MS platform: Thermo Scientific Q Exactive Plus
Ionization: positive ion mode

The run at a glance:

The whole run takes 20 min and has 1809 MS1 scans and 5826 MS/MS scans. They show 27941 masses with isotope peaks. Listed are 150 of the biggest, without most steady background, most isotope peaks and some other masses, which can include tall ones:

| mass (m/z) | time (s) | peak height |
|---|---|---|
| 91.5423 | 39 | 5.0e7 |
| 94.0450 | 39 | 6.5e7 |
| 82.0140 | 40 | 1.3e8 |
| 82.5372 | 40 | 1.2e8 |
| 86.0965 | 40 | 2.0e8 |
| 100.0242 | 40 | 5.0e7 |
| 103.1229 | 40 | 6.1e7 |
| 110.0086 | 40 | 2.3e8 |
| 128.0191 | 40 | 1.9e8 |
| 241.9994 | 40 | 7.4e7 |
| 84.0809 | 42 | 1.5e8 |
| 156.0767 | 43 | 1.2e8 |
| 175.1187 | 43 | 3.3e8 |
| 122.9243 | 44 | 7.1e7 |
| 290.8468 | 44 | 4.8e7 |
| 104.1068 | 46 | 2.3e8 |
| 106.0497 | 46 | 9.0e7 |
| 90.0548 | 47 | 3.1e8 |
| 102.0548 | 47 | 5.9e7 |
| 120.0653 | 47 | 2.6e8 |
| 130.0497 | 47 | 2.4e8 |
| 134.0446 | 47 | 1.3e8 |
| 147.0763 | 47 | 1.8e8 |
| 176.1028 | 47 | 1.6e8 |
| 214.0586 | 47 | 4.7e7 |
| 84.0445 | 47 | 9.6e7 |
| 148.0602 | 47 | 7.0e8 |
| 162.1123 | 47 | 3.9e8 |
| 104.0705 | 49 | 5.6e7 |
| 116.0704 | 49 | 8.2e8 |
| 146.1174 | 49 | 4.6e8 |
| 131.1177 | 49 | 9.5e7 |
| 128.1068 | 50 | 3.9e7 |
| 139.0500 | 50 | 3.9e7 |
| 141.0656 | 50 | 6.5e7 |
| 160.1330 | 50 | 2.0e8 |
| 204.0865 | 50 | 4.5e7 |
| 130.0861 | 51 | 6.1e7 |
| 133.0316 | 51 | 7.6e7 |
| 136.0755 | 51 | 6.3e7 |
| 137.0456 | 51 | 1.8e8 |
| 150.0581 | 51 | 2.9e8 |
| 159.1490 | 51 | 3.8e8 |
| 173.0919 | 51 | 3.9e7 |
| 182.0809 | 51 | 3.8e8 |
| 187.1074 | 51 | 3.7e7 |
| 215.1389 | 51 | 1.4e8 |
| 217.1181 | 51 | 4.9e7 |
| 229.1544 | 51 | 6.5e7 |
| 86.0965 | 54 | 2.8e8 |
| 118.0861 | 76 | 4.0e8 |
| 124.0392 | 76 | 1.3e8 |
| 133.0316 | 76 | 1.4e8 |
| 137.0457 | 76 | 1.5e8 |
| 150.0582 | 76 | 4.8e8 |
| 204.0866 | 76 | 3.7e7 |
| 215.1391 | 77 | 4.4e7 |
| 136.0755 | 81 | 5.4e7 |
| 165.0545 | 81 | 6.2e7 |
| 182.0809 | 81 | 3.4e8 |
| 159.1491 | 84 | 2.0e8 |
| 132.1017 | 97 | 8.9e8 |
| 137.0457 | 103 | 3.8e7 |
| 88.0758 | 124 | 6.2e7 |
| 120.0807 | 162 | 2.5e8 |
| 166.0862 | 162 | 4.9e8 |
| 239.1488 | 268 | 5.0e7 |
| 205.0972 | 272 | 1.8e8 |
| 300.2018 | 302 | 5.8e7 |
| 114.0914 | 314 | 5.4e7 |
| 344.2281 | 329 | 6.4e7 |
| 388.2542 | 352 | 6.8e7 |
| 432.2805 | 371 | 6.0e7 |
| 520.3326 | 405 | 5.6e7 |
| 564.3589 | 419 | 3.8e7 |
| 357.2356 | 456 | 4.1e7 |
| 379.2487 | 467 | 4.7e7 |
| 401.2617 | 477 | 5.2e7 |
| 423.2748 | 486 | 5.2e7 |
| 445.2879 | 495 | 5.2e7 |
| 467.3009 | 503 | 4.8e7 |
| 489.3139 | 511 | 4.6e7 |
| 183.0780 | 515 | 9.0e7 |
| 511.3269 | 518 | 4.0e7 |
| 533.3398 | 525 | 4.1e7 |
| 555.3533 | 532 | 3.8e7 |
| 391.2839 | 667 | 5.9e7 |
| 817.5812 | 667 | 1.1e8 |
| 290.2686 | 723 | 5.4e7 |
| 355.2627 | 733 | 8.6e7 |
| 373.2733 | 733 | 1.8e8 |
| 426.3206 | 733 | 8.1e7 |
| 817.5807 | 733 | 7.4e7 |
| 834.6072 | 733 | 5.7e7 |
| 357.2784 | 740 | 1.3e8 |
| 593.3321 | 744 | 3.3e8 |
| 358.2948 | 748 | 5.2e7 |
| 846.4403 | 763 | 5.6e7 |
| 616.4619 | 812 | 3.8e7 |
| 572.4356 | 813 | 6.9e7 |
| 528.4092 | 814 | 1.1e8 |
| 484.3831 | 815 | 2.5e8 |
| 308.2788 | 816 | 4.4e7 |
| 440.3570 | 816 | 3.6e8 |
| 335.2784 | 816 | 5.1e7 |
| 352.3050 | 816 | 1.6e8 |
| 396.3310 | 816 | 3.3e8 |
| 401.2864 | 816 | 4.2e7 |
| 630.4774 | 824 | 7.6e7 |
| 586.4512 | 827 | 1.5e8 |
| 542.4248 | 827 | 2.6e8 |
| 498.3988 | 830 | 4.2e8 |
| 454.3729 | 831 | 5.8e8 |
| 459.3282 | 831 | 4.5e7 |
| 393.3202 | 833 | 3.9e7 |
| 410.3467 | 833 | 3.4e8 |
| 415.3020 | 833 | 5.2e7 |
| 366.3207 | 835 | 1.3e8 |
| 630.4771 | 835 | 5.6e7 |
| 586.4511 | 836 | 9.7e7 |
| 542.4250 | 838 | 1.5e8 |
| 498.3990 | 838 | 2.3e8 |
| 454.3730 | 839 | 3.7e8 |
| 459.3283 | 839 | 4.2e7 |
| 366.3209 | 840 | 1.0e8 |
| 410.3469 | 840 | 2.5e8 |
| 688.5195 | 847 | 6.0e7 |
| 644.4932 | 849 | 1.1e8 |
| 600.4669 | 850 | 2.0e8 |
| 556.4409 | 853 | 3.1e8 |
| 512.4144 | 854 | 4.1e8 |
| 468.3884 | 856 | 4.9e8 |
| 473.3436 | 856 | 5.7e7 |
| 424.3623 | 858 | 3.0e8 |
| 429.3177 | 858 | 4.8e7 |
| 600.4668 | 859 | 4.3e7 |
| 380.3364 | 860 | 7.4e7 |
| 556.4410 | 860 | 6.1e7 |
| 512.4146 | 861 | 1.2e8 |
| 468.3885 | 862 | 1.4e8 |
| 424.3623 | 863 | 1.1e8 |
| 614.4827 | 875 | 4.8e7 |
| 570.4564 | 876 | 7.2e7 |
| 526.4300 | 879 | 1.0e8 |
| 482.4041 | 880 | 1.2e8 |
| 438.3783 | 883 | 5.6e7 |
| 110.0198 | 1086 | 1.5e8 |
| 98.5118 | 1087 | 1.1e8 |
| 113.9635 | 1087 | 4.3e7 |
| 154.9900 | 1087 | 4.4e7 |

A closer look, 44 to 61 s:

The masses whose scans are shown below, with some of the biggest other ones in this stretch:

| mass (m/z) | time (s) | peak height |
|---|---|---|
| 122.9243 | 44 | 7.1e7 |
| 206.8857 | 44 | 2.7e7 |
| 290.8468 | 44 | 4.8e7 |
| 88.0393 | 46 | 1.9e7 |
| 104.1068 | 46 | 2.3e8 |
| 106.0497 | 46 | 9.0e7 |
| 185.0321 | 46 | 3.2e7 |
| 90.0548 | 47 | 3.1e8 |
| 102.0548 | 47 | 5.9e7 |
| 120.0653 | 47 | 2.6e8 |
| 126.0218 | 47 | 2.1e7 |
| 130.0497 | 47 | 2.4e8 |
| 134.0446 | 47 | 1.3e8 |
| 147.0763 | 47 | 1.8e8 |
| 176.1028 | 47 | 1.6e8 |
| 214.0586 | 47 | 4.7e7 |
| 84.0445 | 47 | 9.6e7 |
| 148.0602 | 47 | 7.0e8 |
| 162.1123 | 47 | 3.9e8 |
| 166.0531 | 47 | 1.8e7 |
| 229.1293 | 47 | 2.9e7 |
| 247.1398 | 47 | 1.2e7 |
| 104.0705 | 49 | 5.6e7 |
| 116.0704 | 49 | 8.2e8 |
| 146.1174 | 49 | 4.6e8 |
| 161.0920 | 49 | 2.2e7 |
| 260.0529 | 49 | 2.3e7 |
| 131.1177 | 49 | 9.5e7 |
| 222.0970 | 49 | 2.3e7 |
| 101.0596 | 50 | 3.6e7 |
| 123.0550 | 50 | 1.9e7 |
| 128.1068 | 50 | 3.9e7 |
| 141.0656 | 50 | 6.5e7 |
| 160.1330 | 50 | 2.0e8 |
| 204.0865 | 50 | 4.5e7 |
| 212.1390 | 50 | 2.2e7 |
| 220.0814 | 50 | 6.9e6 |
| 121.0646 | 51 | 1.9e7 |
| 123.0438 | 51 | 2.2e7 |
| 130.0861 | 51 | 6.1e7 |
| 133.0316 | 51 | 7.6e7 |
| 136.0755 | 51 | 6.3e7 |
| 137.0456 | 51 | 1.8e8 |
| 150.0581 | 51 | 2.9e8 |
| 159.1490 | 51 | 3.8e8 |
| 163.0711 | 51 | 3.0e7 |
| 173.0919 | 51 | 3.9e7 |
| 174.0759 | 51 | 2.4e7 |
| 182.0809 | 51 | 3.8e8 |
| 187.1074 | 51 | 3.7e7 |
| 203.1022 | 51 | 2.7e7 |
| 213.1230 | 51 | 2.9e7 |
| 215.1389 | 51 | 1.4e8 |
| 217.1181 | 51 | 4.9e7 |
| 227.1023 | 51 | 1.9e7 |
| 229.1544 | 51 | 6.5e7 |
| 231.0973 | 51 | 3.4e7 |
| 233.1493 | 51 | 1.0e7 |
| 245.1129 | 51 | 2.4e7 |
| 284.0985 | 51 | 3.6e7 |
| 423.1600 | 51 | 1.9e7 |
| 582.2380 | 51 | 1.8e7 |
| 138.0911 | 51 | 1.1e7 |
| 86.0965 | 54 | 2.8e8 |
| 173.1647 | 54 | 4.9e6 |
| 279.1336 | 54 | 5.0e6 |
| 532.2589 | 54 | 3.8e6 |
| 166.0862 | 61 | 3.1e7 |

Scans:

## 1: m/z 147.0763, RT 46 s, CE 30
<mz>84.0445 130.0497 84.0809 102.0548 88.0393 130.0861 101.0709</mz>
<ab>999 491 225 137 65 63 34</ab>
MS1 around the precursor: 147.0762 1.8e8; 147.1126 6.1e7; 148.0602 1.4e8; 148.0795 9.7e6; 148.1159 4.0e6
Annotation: Putatively Glutamine (C5H10N2O3, [M+H]+): O=C(N)CCC(N)C(=O)O. Belongs to Organic acids and derivatives > Carboxylic acids and derivatives.
Peak formulas, by exact mass: 84.0445 C4H6NO+ loss of CH5NO2 | 101.0709 C4H9N2O+ loss of CH2O2 | 102.0548 C4H8NO2+ loss of CH3NO | 130.0497 C5H8NO3+ loss of NH3

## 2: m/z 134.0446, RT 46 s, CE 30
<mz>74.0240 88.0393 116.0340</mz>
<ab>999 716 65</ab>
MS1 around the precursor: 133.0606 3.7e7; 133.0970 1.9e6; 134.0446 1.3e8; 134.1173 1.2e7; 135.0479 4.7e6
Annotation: C4H7NO4, seen as [M+H]+; assigned to Aspartic acid, NC(CC(=O)O)C(=O)O. Confidence 0.97. Class: Carboxylic acids and derivatives.
Chance of each structure for C4H7NO4 [M+H]+: Aspartic acid, NC(CC(=O)O)C(=O)O, p=97% | other, p=3%
Peak formulas, by exact mass: 74.0240 C2H4NO2+ loss of C2H4O2 | 88.0393 C3H6NO2+ loss of CH2O2 | 116.0340 C4H6NO3+ loss of H2O

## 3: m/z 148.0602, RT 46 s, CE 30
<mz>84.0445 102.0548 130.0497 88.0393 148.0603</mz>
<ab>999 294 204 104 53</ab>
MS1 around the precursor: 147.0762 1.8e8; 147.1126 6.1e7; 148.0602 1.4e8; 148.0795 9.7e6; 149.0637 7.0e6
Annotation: Level 2: glutamic acid | C5H9NO4 | [M+H]+ | NC(CCC(=O)O)C(=O)O. (Organic acids and derivatives / Carboxylic acids and derivatives).
Peak formulas, by exact mass: 84.0445 C4H6NO+ loss of CH2O2 + H2O | 102.0548 C4H8NO2+ loss of CH2O2 | 130.0497 C5H8NO3+ loss of H2O | 148.0603 precursor

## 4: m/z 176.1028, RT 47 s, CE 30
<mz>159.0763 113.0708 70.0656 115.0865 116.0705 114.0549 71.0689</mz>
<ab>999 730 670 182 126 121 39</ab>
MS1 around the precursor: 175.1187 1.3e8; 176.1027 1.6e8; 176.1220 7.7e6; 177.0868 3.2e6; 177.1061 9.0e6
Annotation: Neutral formula C6H13N3O3 ([M+H]+); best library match Citrulline, SMILES NC(=O)NCCCC(N)C(=O)O. Class: Organic acids and derivatives > Carboxylic acids and derivatives.
Peak formulas, by exact mass: 70.0656 C4H8N+ loss of C2H6N2O3 | 113.0708 C5H9N2O+ loss of CH5NO2 | 114.0549 C5H8NO2+ loss of CH6N2O | 115.0865 C5H11N2O+ loss of CH3NO2 | 116.0705 C5H10NO2+ loss of CH4N2O | 159.0763 C6H11N2O3+ loss of NH3

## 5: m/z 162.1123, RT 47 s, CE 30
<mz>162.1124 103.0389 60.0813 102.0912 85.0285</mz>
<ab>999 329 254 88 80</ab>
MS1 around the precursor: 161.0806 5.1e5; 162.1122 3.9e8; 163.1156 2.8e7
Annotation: The ion is C7H16NO3+. Confidence 1.00.
Peak formulas, by exact mass: 60.0813 C3H10N+ loss of C4H6O3 | 85.0285 C4H5O2+ | 102.0912 C5H12NO+ loss of C2H4O2 | 103.0389 C4H7O3+ loss of C3H9N | 162.1124 precursor

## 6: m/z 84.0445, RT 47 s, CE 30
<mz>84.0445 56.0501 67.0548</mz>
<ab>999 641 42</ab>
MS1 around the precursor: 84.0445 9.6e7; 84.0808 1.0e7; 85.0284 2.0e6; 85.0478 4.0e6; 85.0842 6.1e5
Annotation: Elutes with scan 1, which has this ion among its fragments, so it may be a piece broken off in the ion source. Going by this scan only: The ion is C4H6NO+. May be an in-source fragment. Confidence 0.99.
Peak formulas, by exact mass: 56.0501 C3H6N+ loss of CO | 84.0445 precursor

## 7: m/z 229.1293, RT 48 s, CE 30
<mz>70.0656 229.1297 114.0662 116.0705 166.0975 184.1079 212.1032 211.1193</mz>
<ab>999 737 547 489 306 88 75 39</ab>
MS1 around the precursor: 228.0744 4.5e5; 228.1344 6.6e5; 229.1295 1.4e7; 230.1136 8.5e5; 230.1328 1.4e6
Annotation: C9H16N4O3, seen as [M+H]+. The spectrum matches N(delta)-(5-Methyl-4-oxo-2-imidazolin-2-yl)ornithine, CC1N=C(NCCCC(N)C(=O)O)NC1=O (MSI level 2). Could also be Cc1[nH]c(NCCCC(N)C(=O)O)nc1O. Class: Organic acids and derivatives > Carboxylic acids and derivatives.
Peak formulas, by exact mass: 70.0656 C4H8N+ loss of C5H9N3O3 | 114.0662 C4H8N3O+ loss of C5H9NO2 | 116.0705 C5H10NO2+ loss of C4H7N3O | 166.0975 C8H12N3O+ loss of CH5NO2 | 184.1079 C8H14N3O2+ loss of CH3NO | 211.1193 C9H15N4O2+ loss of H2O | 212.1032 C9H14N3O3+ loss of NH3 | 229.1297 precursor

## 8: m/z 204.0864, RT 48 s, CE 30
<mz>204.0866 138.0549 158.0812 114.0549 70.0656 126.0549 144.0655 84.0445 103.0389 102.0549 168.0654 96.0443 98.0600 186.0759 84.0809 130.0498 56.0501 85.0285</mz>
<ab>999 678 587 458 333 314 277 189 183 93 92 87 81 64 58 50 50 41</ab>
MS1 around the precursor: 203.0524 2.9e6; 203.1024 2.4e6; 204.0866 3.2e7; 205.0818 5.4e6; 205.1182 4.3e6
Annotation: The ion is C8H14NO5+. Confidence 1.00.
Peak formulas, by exact mass: 56.0501 C3H6N+ loss of C5H8O5 | 70.0656 C4H8N+ loss of C4H6O5 | 84.0445 C4H6NO+ loss of C4H8O4 | 84.0809 C5H10N+ loss of C3H4O5 | 85.0285 C4H5O2+ loss of C4H9NO3 | 96.0443 C5H6NO+ loss of C3H8O4 | 98.0600 C5H8NO+ loss of C3H6O4 | 102.0549 C4H8NO2+ loss of C4H6O3 | 103.0389 C4H7O3+ loss of C4H7NO2 | 114.0549 C5H8NO2+ loss of C3H6O3 | 126.0549 C6H8NO2+ loss of C2H6O3 | 130.0498 C5H8NO3+ loss of C3H6O2 | 138.0549 C7H8NO2+ | 144.0655 C6H10NO3+ loss of C2H4O2 | 158.0812 C7H12NO3+ loss of CH2O2 | 168.0654 C8H10NO3+ loss of 2 H2O | 186.0759 C8H12NO4+ loss of H2O | 204.0866 precursor

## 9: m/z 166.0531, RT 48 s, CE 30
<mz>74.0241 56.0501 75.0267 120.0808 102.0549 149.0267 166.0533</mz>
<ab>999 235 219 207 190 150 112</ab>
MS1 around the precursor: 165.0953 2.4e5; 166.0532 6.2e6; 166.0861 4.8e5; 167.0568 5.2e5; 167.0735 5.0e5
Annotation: [M+H]+ of Methionine sulfoxide (C5H11NO3S); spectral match. CS(=O)CCC(N)C(=O)O. Compound class: Organic acids and derivatives / Carboxylic acids and derivatives.
Peak formulas, by exact mass: 56.0501 C3H6N+ loss of C2H6O3S | 74.0241 C2H4NO2+ loss of C3H8OS | 102.0549 C4H8NO2+ loss of CH4OS | 149.0267 C5H9O3S+ loss of NH3 | 166.0533 precursor

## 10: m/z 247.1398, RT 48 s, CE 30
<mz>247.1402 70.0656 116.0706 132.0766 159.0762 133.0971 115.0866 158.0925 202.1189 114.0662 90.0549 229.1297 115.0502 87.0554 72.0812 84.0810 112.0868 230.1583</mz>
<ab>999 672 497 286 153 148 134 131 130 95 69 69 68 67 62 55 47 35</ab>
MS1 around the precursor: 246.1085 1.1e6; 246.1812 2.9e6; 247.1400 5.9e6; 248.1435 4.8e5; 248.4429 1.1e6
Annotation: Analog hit: Targinine | CN=C(N)NCCCC(N)C(=O)O | [M+H]+ | delta +58.0055 | +C2H2O2. Likely C9H18N4O4, observed as [M+H]+. The link is tentative.
Peak formulas, by exact mass: 70.0656 C4H8N+ loss of C5H11N3O4 | 72.0812 C4H10N+ loss of C5H9N3O4 | 112.0868 C5H10N3+ loss of C4H9NO4 | 115.0502 C4H7N2O2+ loss of C5H12N2O2 | 115.0866 C5H11N2O+ loss of C4H8N2O3 | 116.0706 C5H10NO2+ loss of C4H9N3O2 | 132.0766 C4H10N3O2+ loss of C5H9NO2 | 158.0925 C6H12N3O2+ loss of C3H7NO2 | 202.1189 C8H16N3O3+ loss of CH3NO | 229.1297 C9H17N4O3+ loss of H2O | 247.1402 precursor

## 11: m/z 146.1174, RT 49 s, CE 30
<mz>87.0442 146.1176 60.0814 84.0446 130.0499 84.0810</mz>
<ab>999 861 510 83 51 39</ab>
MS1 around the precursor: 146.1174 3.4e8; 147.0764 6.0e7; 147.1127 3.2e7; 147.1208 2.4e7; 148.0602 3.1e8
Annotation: The ion is C7H16NO2+. Confidence 1.00.
Peak formulas, by exact mass: 60.0814 C3H10N+ loss of C4H6O2 | 84.0446 C4H6NO+ | 87.0442 C4H7O2+ loss of C3H9N | 146.1176 precursor

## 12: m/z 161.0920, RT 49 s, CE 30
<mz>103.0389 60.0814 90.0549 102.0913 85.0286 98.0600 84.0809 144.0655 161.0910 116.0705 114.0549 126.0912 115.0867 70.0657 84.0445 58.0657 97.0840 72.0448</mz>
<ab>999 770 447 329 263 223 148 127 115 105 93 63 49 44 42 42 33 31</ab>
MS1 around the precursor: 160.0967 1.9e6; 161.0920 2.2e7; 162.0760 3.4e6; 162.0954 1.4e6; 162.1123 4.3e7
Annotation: The ion is C6H13N2O3+. Confidence 1.00.
Peak formulas, by exact mass: 58.0657 C3H8N+ loss of C3H5NO3 | 60.0814 C3H10N+ loss of C3H3NO3 | 70.0657 C4H8N+ loss of C2H5NO3 | 84.0445 C4H6NO+ loss of C2H7NO2 | 84.0809 C5H10N+ loss of CH3NO3 | 85.0286 C4H5O2+ loss of C2H8N2O | 90.0549 C3H8NO2+ loss of C3H5NO | 98.0600 C5H8NO+ loss of CH5NO2 | 102.0913 C5H12NO+ loss of CHNO2 | 103.0389 C4H7O3+ loss of C2H6N2 | 114.0549 C5H8NO2+ loss of CH5NO | 115.0867 C5H11N2O+ loss of CH2O2 | 116.0705 C5H10NO2+ loss of CH3NO | 144.0655 C6H10NO3+ loss of NH3 | 161.0910 precursor

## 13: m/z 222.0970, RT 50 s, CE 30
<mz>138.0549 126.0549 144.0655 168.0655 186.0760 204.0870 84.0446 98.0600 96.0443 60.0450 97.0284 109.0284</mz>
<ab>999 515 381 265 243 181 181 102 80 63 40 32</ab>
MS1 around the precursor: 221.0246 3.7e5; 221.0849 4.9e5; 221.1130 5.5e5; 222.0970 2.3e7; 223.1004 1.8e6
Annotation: N-acetylglucosamine, C8H15NO6, [M+H]+, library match (level 2). SMILES C1(CO)OC(O)C(N=C(C)O)C(O)C1O Ambiguous: N-Acetyl-D-Mannosamine (CC(O)=NC(C=O)C(O)C(O)C(O)CO) fits too. (Organic oxygen compounds / Organooxygen compounds).
Peak formulas, by exact mass: 60.0450 C2H6NO+ loss of C6H10O5 | 84.0446 C4H6NO+ loss of C4H10O5 | 96.0443 C5H6NO+ | 97.0284 C5H5O2+ | 98.0600 C5H8NO+ loss of C3H8O5 | 109.0284 C6H5O2+ | 126.0549 C6H8NO2+ | 138.0549 C7H8NO2+ | 144.0655 C6H10NO3+ loss of C2H6O3 | 168.0655 C8H10NO3+ loss of 3 H2O | 186.0760 C8H12NO4+ loss of 2 H2O | 204.0870 C8H14NO5+ loss of H2O

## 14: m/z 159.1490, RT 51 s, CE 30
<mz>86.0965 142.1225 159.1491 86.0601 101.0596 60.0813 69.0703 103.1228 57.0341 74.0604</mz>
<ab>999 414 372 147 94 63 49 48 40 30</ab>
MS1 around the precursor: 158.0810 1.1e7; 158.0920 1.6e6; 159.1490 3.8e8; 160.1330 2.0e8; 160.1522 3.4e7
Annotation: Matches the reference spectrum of C3:0 Cadaverine. Formula C8H18N2O, ion [M+H]+, structure CCC(=O)NCCCCCN. A positional isomer or stereoisomer could give the same spectrum.
Peak formulas, by exact mass: 57.0341 C3H5O+ loss of C5H14N2 | 60.0813 C3H10N+ loss of C5H9NO | 69.0703 C5H9+ loss of C3H10N2O | 74.0604 C3H8NO+ loss of C5H11N | 86.0601 C4H8NO+ loss of C4H11N | 86.0965 C5H12N+ loss of C3H7NO | 103.1228 C5H15N2+ loss of C3H4O | 142.1225 C8H16NO+ loss of NH3 | 159.1491 precursor

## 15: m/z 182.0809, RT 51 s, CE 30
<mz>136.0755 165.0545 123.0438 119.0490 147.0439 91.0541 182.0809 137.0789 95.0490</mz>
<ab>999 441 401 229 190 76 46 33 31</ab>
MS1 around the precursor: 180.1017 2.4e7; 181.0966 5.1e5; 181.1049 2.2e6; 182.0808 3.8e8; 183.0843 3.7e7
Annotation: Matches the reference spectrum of Tyrosine. Formula C9H11NO3, ion [M+H]+, structure NC(Cc1ccc(O)cc1)C(=O)O. Belongs to Organic acids and derivatives > Carboxylic acids and derivatives.
Peak formulas, by exact mass: 91.0541 C7H7+ loss of C2H5NO3 | 95.0490 C6H7O+ loss of C3H5NO2 | 119.0490 C8H7O+ loss of CH5NO2 | 123.0438 C7H7O2+ loss of C2H5NO | 136.0755 C8H10NO+ loss of CH2O2 | 147.0439 C9H7O2+ loss of H2O + NH3 | 165.0545 C9H9O3+ loss of NH3 | 182.0809 precursor

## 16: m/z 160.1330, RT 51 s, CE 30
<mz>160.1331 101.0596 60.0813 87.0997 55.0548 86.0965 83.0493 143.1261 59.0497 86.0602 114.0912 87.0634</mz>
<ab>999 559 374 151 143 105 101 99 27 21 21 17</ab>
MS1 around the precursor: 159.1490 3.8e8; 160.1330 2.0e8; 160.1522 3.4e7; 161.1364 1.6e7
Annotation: The ion is C8H18NO2+. Confidence 1.00.
Peak formulas, by exact mass: 55.0548 C4H7+ loss of C4H11NO2 | 59.0497 C3H7O+ loss of C5H11NO | 60.0813 C3H10N+ loss of C5H8O2 | 83.0493 C5H7O+ | 86.0965 C5H12N+ loss of C3H6O2 | 101.0596 C5H9O2+ loss of C3H9N | 160.1331 precursor

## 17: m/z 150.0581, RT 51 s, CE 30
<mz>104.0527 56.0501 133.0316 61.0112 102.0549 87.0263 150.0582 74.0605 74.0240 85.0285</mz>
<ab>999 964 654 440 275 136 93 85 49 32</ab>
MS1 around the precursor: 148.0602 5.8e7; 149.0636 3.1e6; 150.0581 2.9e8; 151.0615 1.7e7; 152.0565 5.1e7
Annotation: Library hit: Methionine; C5H11NO2S; [M+H]+; CSCCC(N)C(=O)O. Compound class: Organic acids and derivatives / Carboxylic acids and derivatives.
Peak formulas, by exact mass: 56.0501 C3H6N+ loss of C2H6O2S | 61.0112 C2H5S+ loss of C3H7NO2 | 74.0240 C2H4NO2+ loss of C3H8S | 74.0605 C3H8NO+ loss of C2H4OS | 85.0285 C4H5O2+ | 87.0263 C4H7S+ loss of CH5NO2 | 102.0549 C4H8NO2+ loss of CH4S | 104.0527 C4H10NS+ loss of CH2O2 | 133.0316 C5H9O2S+ loss of NH3 | 150.0582 precursor

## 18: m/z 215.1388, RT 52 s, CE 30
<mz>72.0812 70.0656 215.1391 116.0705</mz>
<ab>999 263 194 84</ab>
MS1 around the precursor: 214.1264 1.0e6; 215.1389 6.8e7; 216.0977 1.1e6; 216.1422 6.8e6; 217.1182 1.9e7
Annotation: C10H19N2O3+; most likely C10H18N2O3 as [M+H]+. No structure assigned. Confidence 0.99. Class: Carboxylic acids and derivatives.
Peak formulas, by exact mass: 70.0656 C4H8N+ loss of C6H11NO3 | 72.0812 C4H10N+ loss of C6H9NO3 | 116.0705 C5H10NO2+ loss of C5H9NO | 215.1391 precursor

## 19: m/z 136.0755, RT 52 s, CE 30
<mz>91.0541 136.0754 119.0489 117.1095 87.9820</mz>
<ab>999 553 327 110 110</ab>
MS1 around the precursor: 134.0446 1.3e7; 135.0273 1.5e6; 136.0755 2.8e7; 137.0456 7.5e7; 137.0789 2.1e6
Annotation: Comes out with scan 15, whose fragments include this mass, so it may be a piece formed before the scan. Without that clue: The ion is C8H10NO+. May be an in-source fragment. Confidence 1.00.
Peak formulas, by exact mass: 91.0541 C7H7+ loss of CH3NO | 119.0489 C8H7O+ loss of NH3 | 136.0754 precursor

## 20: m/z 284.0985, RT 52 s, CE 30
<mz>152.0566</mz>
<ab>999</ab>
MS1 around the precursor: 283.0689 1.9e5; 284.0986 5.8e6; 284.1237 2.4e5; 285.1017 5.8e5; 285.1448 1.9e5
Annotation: The ion is C10H14N5O5+. Confidence 0.96.
Chance of each structure for C10H13N5O5 [M+H]+: Guanosine, Nc1nc2c(ncn2C2OC(CO)C(O)C2O)c(=O)[nH]1, p=34% | Crotonoside, Nc1nc(O)nc2c1ncn2C1OC(CO)C(O)C1O, p=3% | other, p=63%
Peak formulas, by exact mass: 152.0566 C5H6N5O+ loss of C5H8O4

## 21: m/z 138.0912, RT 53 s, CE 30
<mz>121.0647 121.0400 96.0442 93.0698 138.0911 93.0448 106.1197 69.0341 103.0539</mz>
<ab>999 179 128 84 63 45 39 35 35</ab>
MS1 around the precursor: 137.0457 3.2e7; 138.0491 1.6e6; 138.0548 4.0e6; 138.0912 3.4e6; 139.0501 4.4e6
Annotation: C8H12NO+; most likely C8H11NO as [M+H]+. No structure assigned. Confidence 0.96. Class: Benzene and substituted derivatives.
Chance of each structure for C8H11NO [M+H]+: Tyramine, NCCc1ccc(O)cc1, p=12% | other, p=88%
Peak formulas, by exact mass: 93.0698 C7H9+ loss of CH3NO | 96.0442 C5H6NO+ loss of C3H6 | 121.0647 C8H9O+ loss of NH3 | 138.0911 precursor

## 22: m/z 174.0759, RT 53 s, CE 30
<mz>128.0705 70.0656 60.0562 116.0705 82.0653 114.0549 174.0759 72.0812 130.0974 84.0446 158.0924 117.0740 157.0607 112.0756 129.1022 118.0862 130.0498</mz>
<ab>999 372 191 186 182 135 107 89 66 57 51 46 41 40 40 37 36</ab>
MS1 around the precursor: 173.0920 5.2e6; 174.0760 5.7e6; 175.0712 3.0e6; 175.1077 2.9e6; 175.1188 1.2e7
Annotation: C7H12NO4+; most likely C7H11NO4 as [M+H]+. No structure assigned. Confidence 0.95. Class: Carboxylic acids and derivatives.
Chance of each structure for C7H11NO4 [M+H]+: 2,6-Piperidinedicarboxylic acid, O=C(O)C1CCCC(C(=O)O)N1, p=14% | other, p=86%
Peak formulas, by exact mass: 70.0656 C4H8N+ loss of C3H4O4 | 72.0812 C4H10N+ loss of C3H2O4 | 82.0653 C5H8N+ loss of C2H4O4 | 84.0446 C4H6NO+ loss of C3H6O3 | 112.0756 C6H10NO+ loss of CH2O3 | 114.0549 C5H8NO2+ loss of C2H4O2 | 116.0705 C5H10NO2+ loss of C2H2O2 | 128.0705 C6H10NO2+ loss of CH2O2 | 174.0759 precursor

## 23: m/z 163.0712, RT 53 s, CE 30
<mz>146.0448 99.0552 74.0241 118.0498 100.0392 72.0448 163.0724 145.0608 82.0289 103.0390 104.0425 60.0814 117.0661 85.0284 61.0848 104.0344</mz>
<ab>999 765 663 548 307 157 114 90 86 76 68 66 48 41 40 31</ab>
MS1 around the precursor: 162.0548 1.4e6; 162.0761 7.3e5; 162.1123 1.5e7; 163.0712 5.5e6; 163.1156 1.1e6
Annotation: Tentatively 2-amino-4-carbamoyl-4-hydroxybutanoic acid, NC(=O)C(O)CC(N)C(=O)O (C5H10N2O4, [M+H]+). Confidence 0.54. Class: Carboxylic acids and derivatives.
Chance of each structure for C5H10N2O4 [M+H]+: 2-amino-4-carbamoyl-4-hydroxybutanoic acid, NC(=O)C(O)CC(N)C(=O)O, p=54% | other, p=46%
Peak formulas, by exact mass: 60.0814 C3H10N+ loss of C2HNO4 | 72.0448 C3H6NO+ loss of C2H5NO3 | 74.0241 C2H4NO2+ loss of C3H7NO2 | 82.0289 C4H4NO+ | 85.0284 C4H5O2+ loss of CH6N2O2 | 99.0552 C4H7N2O+ loss of CH2O2 + H2O | 100.0392 C4H6NO2+ loss of CH5NO2 | 103.0390 C4H7O3+ loss of CH4N2O | 117.0661 C4H9N2O2+ loss of CH2O2 | 118.0498 C4H8NO3+ loss of CH3NO | 145.0608 C5H9N2O3+ loss of H2O | 146.0448 C5H8NO4+ loss of NH3 | 163.0724 precursor

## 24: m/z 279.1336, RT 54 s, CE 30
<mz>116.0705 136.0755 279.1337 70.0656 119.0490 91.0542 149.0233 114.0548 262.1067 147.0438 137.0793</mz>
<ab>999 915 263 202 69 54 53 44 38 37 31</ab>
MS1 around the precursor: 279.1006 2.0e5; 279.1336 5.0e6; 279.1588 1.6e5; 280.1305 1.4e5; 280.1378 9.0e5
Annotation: C14H19N2O4+; most likely C14H18N2O4 as [M+H]+. No structure assigned. Confidence 1.00. Class: Carboxylic acids and derivatives.
Peak formulas, by exact mass: 70.0656 C4H8N+ | 91.0542 C7H7+ loss of C7H12N2O4 | 114.0548 C5H8NO2+ loss of C9H11NO2 | 116.0705 C5H10NO2+ loss of C9H9NO2 | 119.0490 C8H7O+ loss of C6H12N2O3 | 136.0755 C8H10NO+ loss of C6H9NO3 | 149.0233 C8H5O3+ loss of C6H14N2O | 279.1337 precursor

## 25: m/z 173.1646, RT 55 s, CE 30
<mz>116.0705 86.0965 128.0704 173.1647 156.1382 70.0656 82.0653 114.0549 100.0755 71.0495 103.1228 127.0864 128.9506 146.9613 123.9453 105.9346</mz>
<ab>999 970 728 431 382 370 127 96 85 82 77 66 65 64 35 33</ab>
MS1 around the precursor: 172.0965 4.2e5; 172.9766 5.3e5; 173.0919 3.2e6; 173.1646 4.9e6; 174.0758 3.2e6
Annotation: C9H21N2O+; most likely C9H20N2O as [M+H]+. No structure assigned. Confidence 0.93. Class: Carboximidic acids and derivatives. This scan alone may not settle the call.
Chance of each structure for C9H20N2O [M+H]+: N-(5-aminopentyl)butanamide, CCCC(=O)NCCCCCN (in silico), p=9% | N-(5-aminopentyl)-2-methylpropanamide, CC(C)C(=O)NCCCCCN, p=9% | other, p=82%
Peak formulas, by exact mass: 70.0656 C4H8N+ loss of C5H13NO | 71.0495 C4H7O+ loss of C5H14N2 | 82.0653 C5H8N+ | 86.0965 C5H12N+ loss of C4H9NO | 100.0755 C5H10NO+ loss of C4H11N | 103.1228 C5H15N2+ loss of C4H6O | 156.1382 C9H18NO+ loss of NH3 | 173.1647 precursor

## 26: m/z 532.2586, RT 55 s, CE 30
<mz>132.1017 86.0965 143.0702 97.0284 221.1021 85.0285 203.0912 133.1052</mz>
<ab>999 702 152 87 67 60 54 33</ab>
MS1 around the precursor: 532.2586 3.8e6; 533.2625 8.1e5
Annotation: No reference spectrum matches. Formula candidates: C21H42NO14+ 0.63. Under C21H42NO14+: fragment formulas: 221.1021 C9H17O6+, 203.0912 C9H15O5+, 143.0702 C7H11O3+, 97.0284 C5H5O2+, 85.0285 C4H5O2+.

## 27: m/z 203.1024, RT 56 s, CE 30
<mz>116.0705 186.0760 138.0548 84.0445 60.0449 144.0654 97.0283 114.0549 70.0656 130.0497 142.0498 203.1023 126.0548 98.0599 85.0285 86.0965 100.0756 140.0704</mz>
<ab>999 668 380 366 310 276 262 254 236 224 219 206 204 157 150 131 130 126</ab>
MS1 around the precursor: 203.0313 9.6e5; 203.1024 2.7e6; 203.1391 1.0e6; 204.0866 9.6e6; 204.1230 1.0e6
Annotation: The ion is C8H15N2O4+. Confidence 1.00. Class: Carboxylic acids and derivatives.
Peak formulas, by exact mass: 60.0449 C2H6NO+ loss of C6H9NO3 | 70.0656 C4H8N+ loss of C4H7NO4 | 84.0445 C4H6NO+ loss of C4H9NO3 | 85.0285 C4H5O2+ loss of C4H10N2O2 | 86.0965 C5H12N+ loss of C3H3NO4 | 97.0283 C5H5O2+ loss of C3H10N2O2 | 98.0599 C5H8NO+ loss of C3H7NO3 | 100.0756 C5H10NO+ loss of C3H5NO3 | 114.0549 C5H8NO2+ loss of C3H7NO2 | 116.0705 C5H10NO2+ loss of C3H5NO2 | 126.0548 C6H8NO2+ loss of C2H7NO2 | 130.0497 C5H8NO3+ loss of C3H7NO | 138.0548 C7H8NO2+ | 140.0704 C7H10NO2+ loss of CH5NO2 | 142.0498 C6H8NO3+ loss of C2H7NO | 144.0654 C6H10NO3+ loss of C2H5NO | 186.0760 C8H12NO4+ loss of NH3 | 203.1023 precursor

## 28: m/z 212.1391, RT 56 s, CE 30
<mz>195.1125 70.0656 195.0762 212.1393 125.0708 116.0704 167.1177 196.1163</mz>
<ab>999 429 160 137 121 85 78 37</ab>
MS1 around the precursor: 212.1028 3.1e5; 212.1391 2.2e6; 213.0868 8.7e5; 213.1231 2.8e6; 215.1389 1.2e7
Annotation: The ion is C10H18N3O2+. Confidence 0.99.
Chance of each structure: O=C1C2CCCN2C(=O)C2CCCN12 as [M+NH4]+, p=17% | NCCCC1NC(=O)C2CCCN2C1=O as [M+H]+, p=4% | other, p=79%
Peak formulas, by exact mass: 70.0656 C4H8N+ loss of C6H10N2O2 | 116.0704 C5H10NO2+ loss of C5H8N2 | 125.0708 C6H9N2O+ loss of C4H9NO | 167.1177 C9H15N2O+ loss of CH3NO | 195.1125 C10H15N2O2+ loss of NH3 | 212.1393 precursor

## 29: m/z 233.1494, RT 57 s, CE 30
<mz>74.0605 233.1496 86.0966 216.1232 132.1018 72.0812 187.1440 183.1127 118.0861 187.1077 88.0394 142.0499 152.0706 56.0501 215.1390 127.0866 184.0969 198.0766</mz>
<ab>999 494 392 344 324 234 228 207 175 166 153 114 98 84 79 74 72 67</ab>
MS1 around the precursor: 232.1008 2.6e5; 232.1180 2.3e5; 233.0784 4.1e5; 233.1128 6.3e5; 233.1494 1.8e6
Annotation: C10H21N2O4+; most likely C10H20N2O4 as [M+H]+. No structure assigned. Confidence 0.99. Class: Carboxylic acids and derivatives.
Chance of each structure for C10H20N2O4 [M+H]+: Thr-Ile, CCC(C)C(NC(=O)C(N)C(C)O)C(=O)O, p=6% | Threonylleucine, CC(C)CC(NC(=O)C(N)C(C)O)C(=O)O, p=4% | other, p=90%
Peak formulas, by exact mass: 56.0501 C3H6N+ loss of C7H15NO4 | 72.0812 C4H10N+ loss of C6H11NO4 | 74.0605 C3H8NO+ loss of C7H13NO3 | 86.0966 C5H12N+ loss of C5H9NO4 | 88.0394 C3H6NO2+ loss of C7H15NO2 | 118.0861 C5H12NO2+ loss of C5H9NO2 | 127.0866 C6H11N2O+ loss of C4H10O3 | 132.1018 C6H14NO2+ loss of C4H7NO2 | 152.0706 C8H10NO2+ | 183.1127 C9H15N2O2+ | 184.0969 C9H14NO3+ | 187.1077 C8H15N2O3+ loss of C2H6O | 187.1440 C9H19N2O2+ loss of CH2O2 | 215.1390 C10H19N2O3+ loss of H2O | 216.1232 C10H18NO4+ loss of NH3 | 233.1496 precursor

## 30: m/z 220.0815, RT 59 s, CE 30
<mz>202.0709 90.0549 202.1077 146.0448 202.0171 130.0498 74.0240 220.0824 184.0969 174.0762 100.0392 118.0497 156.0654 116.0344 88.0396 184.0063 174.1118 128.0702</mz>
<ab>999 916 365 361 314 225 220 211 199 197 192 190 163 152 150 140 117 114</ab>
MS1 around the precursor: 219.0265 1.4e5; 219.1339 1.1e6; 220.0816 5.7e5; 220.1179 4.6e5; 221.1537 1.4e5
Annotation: C8H14NO6+; most likely C8H13NO6 as [M+H]+. No structure assigned. Confidence 0.97.
Peak formulas, by exact mass: 74.0240 C2H4NO2+ loss of C6H10O4 | 88.0396 C3H6NO2+ loss of C5H8O4 | 90.0549 C3H8NO2+ loss of C5H6O4 | 100.0392 C4H6NO2+ loss of C4H8O4 | 116.0344 C4H6NO3+ loss of C4H8O3 | 118.0497 C4H8NO3+ loss of C4H6O3 | 128.0702 C6H10NO2+ loss of C2H4O4 | 130.0498 C5H8NO3+ loss of C3H6O3 | 146.0448 C5H8NO4+ loss of C3H6O2 | 156.0654 C7H10NO3+ loss of CH2O2 + H2O | 174.0762 C7H12NO4+ loss of CH2O2 | 202.0709 C8H12NO5+ loss of H2O | 220.0824 precursor

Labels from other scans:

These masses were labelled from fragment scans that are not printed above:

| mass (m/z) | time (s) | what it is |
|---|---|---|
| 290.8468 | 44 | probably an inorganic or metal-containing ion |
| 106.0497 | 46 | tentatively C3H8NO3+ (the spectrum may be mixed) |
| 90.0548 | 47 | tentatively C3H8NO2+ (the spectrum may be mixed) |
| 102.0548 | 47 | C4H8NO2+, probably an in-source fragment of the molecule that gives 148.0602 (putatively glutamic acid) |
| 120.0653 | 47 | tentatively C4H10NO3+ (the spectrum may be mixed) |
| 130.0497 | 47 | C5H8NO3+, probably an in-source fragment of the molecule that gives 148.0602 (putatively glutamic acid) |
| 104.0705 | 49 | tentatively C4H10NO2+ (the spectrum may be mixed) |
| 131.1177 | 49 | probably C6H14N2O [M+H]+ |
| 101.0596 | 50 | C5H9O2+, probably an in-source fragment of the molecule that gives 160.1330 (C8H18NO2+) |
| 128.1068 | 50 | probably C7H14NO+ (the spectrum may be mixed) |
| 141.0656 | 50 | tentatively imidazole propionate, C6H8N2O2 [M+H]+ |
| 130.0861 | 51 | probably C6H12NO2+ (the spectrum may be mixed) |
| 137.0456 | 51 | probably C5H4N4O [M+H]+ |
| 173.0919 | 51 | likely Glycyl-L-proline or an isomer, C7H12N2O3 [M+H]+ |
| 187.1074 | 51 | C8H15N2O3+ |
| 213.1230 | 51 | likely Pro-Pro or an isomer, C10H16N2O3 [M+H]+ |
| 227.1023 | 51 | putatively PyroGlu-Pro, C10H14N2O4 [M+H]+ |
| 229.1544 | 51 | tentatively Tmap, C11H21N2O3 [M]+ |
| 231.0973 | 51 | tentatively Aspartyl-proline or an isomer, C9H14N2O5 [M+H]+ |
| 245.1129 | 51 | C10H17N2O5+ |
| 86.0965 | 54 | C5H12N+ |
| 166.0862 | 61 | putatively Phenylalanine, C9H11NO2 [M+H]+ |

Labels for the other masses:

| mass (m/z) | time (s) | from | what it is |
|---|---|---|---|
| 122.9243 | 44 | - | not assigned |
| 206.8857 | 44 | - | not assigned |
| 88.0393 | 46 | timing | probably an in-source fragment of the molecule that gives 148.0602 (putatively glutamic acid) |
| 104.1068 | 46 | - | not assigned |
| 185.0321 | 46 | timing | probably [M+K]+ of the molecule that gives 147.0763 (putatively Glutamine) |
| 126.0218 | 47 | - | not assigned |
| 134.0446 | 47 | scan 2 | Aspartic acid, C4H7NO4 [M+H]+ |
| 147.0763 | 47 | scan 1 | putatively Glutamine, C5H10N2O3 [M+H]+ |
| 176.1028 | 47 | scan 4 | putatively Citrulline, C6H13N3O3 [M+H]+ |
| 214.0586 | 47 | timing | probably [M+K]+ of the molecule that gives 176.1028 (putatively Citrulline) |
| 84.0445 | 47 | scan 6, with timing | C4H6NO+, probably an in-source fragment of the molecule that gives 148.0602 (putatively glutamic acid) |
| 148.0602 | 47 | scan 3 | putatively glutamic acid, C5H9NO4 [M+H]+ |
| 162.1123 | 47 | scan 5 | C7H16NO3+ |
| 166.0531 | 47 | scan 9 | putatively Methionine sulfoxide, C5H11NO3S [M+H]+ |
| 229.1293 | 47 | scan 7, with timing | putatively N(delta)-(5-Methyl-4-oxo-2-imidazolin-2-yl)ornithine or an isomer, C9H16N4O3 [M+H]+, though it may just be [M+H-H2O]+ of the molecule that gives 247.1398 (C9H18N4O4) |
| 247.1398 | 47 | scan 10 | probably C9H18N4O4 [M+H]+ |
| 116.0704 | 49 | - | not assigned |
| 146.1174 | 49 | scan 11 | C7H16NO2+ |
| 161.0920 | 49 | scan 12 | C6H13N2O3+ |
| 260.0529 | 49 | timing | probably [M+K]+ of the molecule that gives 222.0970 (putatively N-acetylglucosamine or an isomer) |
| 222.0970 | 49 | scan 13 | putatively N-acetylglucosamine or an isomer, C8H15NO6 [M+H]+ |
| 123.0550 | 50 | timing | probably [M+H-H2O]+ of the molecule that gives 141.0656 (tentatively imidazole propionate) |
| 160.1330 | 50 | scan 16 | C8H18NO2+ |
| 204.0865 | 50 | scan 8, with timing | probably [M+H-H2O]+ of the molecule that gives 222.0970 (putatively N-acetylglucosamine or an isomer) |
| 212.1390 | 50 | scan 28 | C10H18N3O2+ |
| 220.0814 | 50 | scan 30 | probably C8H13NO6 [M+H]+ |
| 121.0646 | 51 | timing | probably [M+H-NH3]+ of the molecule that gives 138.0911 (C8H11NO) |
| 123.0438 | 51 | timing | probably an in-source fragment of the molecule that gives 182.0809 (putatively Tyrosine) |
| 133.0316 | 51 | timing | probably [M+H-NH3]+ of the molecule that gives 150.0581 (putatively Methionine) |
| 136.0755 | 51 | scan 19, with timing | C8H10NO+, probably an in-source fragment of the molecule that gives 182.0809 (putatively Tyrosine) |
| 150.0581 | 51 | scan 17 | putatively Methionine, C5H11NO2S [M+H]+ |
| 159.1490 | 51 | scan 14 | putatively C3:0 Cadaverine, C8H18N2O [M+H]+ |
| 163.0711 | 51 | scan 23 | tentatively 2-amino-4-carbamoyl-4-hydroxybutanoic acid, C5H10N2O4 [M+H]+ |
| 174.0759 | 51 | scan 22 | probably C7H11NO4 [M+H]+ |
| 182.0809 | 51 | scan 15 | putatively Tyrosine, C9H11NO3 [M+H]+ |
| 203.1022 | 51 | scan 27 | C8H15N2O4+ |
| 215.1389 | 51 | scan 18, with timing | probably [M+H-H2O]+ of the molecule that gives 233.1493 (C10H20N2O4) |
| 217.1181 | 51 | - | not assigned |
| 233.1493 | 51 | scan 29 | probably C10H20N2O4 [M+H]+ |
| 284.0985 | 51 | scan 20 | C10H14N5O5+ |
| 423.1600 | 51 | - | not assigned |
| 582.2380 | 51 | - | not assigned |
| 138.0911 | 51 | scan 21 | probably C8H11NO [M+H]+ |
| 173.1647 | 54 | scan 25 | probably C9H20N2O [M+H]+ |
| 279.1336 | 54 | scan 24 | probably C14H18N2O4 [M+H]+ |
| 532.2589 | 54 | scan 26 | not assigned |

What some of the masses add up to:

- At 47 s, 2 masses probably come from one molecule, putatively Glutamine (C5H10N2O3): 147.0763 [M+H]+ and 185.0321 [M+K]+.
- At 47 s, 2 masses probably come from one molecule, putatively Citrulline (C6H13N3O3): 176.1028 [M+H]+ and 214.0586 [M+K]+.
- At 47 s, 5 masses probably come from one molecule, putatively glutamic acid (C5H9NO4): 148.0602 [M+H]+, 84.0445 fragment, 88.0393 fragment, 102.0548 fragment and 130.0497 fragment.
- At 49 s, 3 masses probably come from one molecule, putatively N-acetylglucosamine or an isomer (C8H15NO6): 222.0970 [M+H]+, 260.0529 [M+K]+ and 204.0865 [M+H-H2O]+.
- At 50 s, 2 masses probably come from one molecule, tentatively imidazole propionate (C6H8N2O2): 141.0656 [M+H]+ and 123.0550 [M+H-H2O]+.
- At 51 s, 3 masses probably come from one molecule, putatively Tyrosine (C9H11NO3): 182.0809 [M+H]+, 123.0438 fragment and 136.0755 fragment.
- At 51 s, 2 masses probably come from one molecule, putatively Methionine (C5H11NO2S): 150.0581 [M+H]+ and 133.0316 [M+H-NH3]+.
- At 51 s, 2 masses probably come from one molecule, C10H20N2O4: 233.1493 [M+H]+ and 215.1389 [M+H-H2O]+.
- At 51 s, 2 masses probably come from one molecule, C8H11NO: 138.0911 [M+H]+ and 121.0646 [M+H-NH3]+.